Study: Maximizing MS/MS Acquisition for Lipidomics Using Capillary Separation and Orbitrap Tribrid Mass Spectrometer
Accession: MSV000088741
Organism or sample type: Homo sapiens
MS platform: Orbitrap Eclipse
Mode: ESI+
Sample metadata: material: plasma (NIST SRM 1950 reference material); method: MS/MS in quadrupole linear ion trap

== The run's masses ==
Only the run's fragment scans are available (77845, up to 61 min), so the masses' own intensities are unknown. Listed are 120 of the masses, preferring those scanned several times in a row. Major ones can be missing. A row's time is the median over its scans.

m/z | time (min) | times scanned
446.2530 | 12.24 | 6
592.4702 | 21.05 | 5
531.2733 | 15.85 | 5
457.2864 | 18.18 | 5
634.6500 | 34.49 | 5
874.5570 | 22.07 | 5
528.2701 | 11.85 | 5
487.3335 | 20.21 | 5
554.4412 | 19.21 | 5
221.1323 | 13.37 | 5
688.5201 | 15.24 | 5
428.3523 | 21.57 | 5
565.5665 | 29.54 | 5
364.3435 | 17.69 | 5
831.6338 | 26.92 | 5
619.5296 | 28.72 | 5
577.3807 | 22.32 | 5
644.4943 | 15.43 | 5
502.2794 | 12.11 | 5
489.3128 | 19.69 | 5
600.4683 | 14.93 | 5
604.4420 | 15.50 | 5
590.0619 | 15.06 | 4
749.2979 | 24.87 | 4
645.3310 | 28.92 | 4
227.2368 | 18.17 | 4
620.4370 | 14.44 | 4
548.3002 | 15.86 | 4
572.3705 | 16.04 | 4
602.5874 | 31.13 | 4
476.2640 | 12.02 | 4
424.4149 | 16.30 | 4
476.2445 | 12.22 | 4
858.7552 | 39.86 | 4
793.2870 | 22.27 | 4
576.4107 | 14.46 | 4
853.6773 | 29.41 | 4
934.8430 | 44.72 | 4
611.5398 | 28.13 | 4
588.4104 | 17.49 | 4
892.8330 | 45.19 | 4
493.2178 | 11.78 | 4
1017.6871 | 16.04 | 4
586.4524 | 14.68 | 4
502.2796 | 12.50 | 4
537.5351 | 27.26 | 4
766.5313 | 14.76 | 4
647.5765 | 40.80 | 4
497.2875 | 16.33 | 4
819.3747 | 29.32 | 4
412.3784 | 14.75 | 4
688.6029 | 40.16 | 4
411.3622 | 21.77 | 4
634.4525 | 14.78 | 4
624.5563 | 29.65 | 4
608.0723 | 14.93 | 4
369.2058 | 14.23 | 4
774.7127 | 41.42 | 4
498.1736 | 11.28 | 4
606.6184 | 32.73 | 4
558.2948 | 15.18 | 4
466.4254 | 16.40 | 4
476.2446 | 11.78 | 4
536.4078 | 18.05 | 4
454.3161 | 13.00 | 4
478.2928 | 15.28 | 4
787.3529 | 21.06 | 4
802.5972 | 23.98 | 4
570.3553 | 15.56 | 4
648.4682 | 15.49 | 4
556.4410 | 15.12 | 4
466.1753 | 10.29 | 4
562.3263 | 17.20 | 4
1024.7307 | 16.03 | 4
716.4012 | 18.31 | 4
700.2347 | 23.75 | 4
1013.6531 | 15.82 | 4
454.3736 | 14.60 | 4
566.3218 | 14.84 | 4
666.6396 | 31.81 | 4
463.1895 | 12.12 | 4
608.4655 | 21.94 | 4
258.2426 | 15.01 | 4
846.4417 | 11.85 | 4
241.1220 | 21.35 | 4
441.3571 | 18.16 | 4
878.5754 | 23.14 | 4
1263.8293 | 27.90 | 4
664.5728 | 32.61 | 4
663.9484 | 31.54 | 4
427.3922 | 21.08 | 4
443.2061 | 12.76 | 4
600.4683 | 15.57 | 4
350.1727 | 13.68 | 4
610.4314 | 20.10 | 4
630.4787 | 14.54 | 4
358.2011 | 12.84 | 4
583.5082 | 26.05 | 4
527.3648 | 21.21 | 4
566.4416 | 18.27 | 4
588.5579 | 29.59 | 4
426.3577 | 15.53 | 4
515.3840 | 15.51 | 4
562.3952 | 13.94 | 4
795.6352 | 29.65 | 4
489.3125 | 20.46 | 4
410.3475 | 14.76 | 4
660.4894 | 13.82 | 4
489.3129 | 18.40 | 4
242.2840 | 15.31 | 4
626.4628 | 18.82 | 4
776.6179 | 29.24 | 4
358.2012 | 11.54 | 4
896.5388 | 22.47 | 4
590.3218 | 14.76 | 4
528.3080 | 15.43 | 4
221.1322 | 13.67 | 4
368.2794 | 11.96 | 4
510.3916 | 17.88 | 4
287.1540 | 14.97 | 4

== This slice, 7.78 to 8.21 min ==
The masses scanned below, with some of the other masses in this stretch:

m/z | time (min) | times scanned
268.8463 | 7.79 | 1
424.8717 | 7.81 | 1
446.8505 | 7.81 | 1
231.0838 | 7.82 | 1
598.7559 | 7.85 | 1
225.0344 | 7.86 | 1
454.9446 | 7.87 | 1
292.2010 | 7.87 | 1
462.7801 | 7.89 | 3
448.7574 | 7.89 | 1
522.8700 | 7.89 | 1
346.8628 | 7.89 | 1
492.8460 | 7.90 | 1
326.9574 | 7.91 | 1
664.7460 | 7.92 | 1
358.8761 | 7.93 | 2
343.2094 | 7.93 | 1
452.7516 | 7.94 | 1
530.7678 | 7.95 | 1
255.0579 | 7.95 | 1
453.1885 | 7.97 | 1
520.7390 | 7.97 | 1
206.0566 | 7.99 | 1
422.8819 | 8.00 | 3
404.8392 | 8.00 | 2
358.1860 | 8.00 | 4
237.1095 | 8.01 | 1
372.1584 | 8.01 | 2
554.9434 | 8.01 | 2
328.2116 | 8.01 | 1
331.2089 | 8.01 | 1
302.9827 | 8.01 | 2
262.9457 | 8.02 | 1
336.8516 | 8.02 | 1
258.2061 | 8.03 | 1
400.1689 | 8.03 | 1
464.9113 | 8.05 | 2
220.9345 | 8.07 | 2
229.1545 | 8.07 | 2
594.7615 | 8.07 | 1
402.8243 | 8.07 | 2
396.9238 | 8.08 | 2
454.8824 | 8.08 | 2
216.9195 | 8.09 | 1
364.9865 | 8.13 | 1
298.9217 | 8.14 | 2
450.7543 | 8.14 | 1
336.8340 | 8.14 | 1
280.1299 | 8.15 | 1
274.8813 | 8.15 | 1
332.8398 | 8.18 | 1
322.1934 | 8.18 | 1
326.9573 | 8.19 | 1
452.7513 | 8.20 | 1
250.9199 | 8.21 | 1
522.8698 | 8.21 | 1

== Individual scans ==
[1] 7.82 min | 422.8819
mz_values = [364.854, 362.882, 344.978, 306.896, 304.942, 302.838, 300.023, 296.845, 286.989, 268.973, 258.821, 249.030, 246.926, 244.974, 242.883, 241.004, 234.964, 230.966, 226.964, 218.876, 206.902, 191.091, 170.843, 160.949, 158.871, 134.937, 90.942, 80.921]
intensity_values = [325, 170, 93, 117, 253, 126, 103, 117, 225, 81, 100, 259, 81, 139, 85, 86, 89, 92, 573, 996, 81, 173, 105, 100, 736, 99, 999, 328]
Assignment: Reads as inorganic or metal-containing ion. Confidence 0.65.

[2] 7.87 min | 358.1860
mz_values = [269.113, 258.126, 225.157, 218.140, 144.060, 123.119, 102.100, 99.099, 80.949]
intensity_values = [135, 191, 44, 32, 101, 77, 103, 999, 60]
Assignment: Ion formula C17H28NO7+; adduct and structure open. A better scan would help confirm this. Some main peaks are unassigned, so the spectrum may be mixed.

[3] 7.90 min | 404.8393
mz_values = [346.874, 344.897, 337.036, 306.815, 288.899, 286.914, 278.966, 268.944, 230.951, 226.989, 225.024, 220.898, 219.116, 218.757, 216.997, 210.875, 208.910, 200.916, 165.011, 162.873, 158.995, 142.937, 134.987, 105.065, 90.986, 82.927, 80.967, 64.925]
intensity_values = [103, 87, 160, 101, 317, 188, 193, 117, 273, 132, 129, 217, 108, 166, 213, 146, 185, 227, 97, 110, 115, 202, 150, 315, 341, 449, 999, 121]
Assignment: Reads as inorganic or metal-containing ion. Confidence 0.65.

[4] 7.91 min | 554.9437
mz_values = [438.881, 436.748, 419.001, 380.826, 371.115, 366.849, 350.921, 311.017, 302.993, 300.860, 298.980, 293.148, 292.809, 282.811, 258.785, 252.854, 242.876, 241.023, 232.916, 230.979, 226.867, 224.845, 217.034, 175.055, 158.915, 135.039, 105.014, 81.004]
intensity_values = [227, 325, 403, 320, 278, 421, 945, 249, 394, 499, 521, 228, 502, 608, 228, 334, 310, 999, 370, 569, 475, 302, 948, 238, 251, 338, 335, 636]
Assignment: Reads as inorganic or metal-containing ion. Confidence 0.65.

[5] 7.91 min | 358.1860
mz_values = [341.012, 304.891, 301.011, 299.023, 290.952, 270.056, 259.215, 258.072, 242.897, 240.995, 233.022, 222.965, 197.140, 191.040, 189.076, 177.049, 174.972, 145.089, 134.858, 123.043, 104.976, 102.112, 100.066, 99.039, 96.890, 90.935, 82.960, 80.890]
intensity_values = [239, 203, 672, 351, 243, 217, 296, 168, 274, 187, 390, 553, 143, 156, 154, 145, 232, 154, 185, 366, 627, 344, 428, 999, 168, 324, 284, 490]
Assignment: Ion formula C17H28NO7+; adduct and structure open. A better scan would help confirm this. Some main peaks are unassigned, so the spectrum may be mixed.

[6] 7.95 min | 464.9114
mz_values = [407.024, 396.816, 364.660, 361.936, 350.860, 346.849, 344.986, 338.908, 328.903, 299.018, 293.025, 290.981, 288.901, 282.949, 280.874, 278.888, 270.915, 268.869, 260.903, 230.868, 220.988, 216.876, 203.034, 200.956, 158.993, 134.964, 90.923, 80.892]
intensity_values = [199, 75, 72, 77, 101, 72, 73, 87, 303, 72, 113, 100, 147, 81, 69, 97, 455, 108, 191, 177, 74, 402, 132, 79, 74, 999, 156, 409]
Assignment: Reads as inorganic or metal-containing ion. Confidence 0.65.

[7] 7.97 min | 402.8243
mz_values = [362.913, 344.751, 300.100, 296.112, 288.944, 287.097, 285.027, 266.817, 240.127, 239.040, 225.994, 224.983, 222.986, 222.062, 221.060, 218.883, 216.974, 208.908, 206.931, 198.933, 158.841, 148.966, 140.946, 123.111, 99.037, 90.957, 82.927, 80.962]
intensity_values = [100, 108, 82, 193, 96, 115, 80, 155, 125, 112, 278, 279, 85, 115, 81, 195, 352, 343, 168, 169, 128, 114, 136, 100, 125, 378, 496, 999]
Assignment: Reads as inorganic or metal-containing ion. Confidence 0.65.

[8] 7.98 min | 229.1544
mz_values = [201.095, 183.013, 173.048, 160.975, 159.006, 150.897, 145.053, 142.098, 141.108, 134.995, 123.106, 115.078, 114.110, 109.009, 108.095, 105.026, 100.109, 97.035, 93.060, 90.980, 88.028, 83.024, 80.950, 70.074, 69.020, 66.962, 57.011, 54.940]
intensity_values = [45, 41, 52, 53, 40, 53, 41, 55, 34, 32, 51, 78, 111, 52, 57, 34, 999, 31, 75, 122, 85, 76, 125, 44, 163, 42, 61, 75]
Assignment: Ion formula probably C11H21N2O3+. A better scan would help confirm this.

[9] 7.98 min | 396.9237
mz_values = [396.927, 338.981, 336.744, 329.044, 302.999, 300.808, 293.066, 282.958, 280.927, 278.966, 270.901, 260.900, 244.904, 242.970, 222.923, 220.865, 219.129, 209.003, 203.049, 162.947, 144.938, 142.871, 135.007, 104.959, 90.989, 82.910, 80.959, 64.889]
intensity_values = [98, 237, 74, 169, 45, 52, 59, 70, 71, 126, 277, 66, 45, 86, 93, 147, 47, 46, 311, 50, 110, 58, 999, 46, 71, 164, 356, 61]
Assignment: Reads as inorganic or metal-containing ion. Confidence 0.65.

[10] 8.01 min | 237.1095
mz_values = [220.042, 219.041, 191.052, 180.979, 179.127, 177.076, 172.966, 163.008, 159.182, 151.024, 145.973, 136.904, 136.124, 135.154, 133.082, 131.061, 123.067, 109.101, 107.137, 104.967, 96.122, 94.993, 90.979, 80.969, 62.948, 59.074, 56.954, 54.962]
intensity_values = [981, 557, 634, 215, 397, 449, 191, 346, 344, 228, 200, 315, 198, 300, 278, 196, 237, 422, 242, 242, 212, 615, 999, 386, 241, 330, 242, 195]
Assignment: No confident formula. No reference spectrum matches.

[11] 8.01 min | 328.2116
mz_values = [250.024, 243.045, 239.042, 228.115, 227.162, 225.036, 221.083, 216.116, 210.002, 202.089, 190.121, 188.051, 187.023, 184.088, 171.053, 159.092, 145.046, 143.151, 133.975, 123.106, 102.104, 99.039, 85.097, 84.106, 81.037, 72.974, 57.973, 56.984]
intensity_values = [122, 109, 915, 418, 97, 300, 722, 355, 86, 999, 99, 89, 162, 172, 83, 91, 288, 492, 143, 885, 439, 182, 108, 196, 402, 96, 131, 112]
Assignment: Ion formula probably C17H30NO5+. A better scan would help confirm this. Some main peaks are unassigned, so the spectrum may be mixed.

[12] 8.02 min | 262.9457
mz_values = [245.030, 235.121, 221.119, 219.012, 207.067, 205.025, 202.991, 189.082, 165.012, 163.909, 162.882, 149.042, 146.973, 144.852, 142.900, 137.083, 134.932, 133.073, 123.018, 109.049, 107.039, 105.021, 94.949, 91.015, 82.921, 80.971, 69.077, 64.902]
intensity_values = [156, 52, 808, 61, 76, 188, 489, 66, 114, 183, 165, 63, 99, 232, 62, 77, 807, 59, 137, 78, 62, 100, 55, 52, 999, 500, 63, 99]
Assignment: No confident formula. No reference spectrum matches.

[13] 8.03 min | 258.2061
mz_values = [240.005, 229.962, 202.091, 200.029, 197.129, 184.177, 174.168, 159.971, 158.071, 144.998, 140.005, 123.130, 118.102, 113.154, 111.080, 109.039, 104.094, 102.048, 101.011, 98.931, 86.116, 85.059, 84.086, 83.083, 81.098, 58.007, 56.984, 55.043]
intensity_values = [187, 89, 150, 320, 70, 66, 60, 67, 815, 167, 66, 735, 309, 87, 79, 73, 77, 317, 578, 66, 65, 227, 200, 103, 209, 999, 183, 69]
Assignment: Ion formula probably C14H28NO3+. A better scan would help confirm this. Some main peaks are unassigned, so the spectrum may be mixed.

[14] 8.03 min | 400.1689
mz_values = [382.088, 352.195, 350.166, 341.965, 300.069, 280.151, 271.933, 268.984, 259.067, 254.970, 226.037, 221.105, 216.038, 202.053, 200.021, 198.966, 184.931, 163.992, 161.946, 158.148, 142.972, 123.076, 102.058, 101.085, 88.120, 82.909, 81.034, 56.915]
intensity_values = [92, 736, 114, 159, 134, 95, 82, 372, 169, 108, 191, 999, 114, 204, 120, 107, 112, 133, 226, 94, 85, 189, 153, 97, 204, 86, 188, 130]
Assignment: Ion formula probably C21H26N3O3S+.

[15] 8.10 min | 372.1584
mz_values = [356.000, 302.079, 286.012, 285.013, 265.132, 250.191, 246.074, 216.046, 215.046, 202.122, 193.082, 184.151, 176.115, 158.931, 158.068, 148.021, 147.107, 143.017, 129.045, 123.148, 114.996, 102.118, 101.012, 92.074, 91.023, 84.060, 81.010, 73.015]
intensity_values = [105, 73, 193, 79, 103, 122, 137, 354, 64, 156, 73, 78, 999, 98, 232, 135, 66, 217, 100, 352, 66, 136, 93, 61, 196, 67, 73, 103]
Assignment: Ion formula C19H23ClN5O+; adduct and structure open. A better scan would help confirm this. Some main peaks are unassigned, so the spectrum may be mixed.

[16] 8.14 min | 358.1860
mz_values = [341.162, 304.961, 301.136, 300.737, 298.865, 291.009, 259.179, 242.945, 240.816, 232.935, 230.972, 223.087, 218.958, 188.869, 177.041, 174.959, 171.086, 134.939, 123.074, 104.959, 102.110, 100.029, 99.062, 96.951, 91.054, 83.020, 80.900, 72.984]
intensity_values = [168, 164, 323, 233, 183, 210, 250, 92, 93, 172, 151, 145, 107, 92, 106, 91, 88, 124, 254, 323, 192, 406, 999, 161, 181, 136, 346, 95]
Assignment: No confident formula. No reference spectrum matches.

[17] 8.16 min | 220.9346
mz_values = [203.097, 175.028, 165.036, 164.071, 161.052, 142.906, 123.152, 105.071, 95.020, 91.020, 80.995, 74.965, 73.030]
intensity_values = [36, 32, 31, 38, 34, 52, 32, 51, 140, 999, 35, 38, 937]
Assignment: Reads as siloxane background ion. A better scan would help confirm this. Confidence 0.93.

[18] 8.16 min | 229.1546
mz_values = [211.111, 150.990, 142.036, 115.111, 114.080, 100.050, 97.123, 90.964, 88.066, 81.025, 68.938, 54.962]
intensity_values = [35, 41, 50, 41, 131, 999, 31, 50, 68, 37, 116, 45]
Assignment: Ion formula probably C11H21N2O3+. A better scan would help confirm this. Some main peaks are unassigned, so the spectrum may be mixed.

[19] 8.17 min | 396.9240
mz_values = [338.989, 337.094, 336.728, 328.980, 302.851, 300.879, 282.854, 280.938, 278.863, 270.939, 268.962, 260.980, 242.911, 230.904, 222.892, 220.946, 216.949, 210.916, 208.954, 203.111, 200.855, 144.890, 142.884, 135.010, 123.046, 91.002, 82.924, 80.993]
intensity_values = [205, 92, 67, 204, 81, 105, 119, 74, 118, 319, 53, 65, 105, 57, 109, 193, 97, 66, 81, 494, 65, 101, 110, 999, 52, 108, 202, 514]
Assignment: Reads as inorganic or metal-containing ion. Confidence 0.65.

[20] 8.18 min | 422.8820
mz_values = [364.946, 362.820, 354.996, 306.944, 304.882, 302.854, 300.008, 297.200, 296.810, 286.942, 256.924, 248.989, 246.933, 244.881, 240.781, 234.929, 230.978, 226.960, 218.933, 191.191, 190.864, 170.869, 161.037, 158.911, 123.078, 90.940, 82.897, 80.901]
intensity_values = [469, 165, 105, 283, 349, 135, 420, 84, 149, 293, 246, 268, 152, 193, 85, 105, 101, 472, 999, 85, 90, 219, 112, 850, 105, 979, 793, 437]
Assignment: Reads as inorganic or metal-containing ion. Confidence 0.65.

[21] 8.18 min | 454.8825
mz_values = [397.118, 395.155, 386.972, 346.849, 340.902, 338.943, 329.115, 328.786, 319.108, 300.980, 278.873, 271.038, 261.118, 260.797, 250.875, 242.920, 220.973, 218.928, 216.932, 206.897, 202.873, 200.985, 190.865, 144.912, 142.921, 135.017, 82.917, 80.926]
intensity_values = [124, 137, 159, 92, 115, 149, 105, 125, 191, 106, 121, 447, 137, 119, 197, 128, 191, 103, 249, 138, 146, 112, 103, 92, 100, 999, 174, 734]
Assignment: Reads as inorganic or metal-containing ion. Confidence 0.65.

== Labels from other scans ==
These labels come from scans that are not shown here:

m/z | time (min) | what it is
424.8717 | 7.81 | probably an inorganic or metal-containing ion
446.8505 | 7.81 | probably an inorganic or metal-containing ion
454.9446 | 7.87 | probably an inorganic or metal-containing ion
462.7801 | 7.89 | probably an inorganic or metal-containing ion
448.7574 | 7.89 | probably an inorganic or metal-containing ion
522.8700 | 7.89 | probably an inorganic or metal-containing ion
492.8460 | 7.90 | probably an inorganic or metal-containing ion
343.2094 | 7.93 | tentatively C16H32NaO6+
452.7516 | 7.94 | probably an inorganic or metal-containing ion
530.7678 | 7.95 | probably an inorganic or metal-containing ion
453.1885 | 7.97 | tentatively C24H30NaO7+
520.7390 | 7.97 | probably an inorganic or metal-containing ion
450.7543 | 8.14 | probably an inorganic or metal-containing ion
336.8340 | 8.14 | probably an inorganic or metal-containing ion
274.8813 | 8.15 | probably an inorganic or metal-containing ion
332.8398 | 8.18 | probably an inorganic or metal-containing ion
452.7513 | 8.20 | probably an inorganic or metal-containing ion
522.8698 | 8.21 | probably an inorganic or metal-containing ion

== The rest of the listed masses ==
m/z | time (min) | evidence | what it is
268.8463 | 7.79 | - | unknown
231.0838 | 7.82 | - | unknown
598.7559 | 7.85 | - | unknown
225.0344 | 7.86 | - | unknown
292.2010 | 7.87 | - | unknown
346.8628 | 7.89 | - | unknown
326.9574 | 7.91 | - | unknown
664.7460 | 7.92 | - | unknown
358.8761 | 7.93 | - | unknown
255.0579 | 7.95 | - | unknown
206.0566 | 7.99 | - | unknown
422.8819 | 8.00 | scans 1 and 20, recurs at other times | probably an inorganic or metal-containing ion (perhaps background, or a peak's tail)
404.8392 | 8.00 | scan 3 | probably an inorganic or metal-containing ion
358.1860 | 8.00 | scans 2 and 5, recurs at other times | probably C17H28NO7+ (the spectrum may be mixed) (perhaps background, or a peak's tail)
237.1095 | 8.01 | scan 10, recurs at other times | unknown (perhaps background, or a peak's tail)
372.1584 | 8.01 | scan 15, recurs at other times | probably C19H23ClN5O+ (the spectrum may be mixed) (perhaps background, or a peak's tail)
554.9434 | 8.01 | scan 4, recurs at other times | probably an inorganic or metal-containing ion (perhaps background, or a peak's tail)
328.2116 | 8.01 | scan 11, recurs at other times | tentatively C17H30NO5+ (the spectrum may be mixed) (perhaps background, or a peak's tail)
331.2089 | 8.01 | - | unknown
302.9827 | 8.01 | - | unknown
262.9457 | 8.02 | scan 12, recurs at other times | unknown (perhaps background, or a peak's tail)
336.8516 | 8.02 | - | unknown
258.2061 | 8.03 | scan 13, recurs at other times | tentatively C14H28NO3+ (the spectrum may be mixed) (perhaps background, or a peak's tail)
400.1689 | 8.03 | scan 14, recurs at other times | tentatively C21H26N3O3S+ (perhaps background, or a peak's tail)
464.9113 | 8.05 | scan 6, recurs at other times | probably an inorganic or metal-containing ion (perhaps background, or a peak's tail)
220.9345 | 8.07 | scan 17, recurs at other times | probably a siloxane background ion (perhaps background, or a peak's tail)
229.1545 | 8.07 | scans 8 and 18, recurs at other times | tentatively C11H21N2O3+ (perhaps background, or a peak's tail)
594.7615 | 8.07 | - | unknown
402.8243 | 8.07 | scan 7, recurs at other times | probably an inorganic or metal-containing ion (perhaps background, or a peak's tail)
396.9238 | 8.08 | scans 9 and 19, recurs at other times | probably an inorganic or metal-containing ion (perhaps background, or a peak's tail)
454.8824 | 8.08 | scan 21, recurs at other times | probably an inorganic or metal-containing ion (perhaps background, or a peak's tail)
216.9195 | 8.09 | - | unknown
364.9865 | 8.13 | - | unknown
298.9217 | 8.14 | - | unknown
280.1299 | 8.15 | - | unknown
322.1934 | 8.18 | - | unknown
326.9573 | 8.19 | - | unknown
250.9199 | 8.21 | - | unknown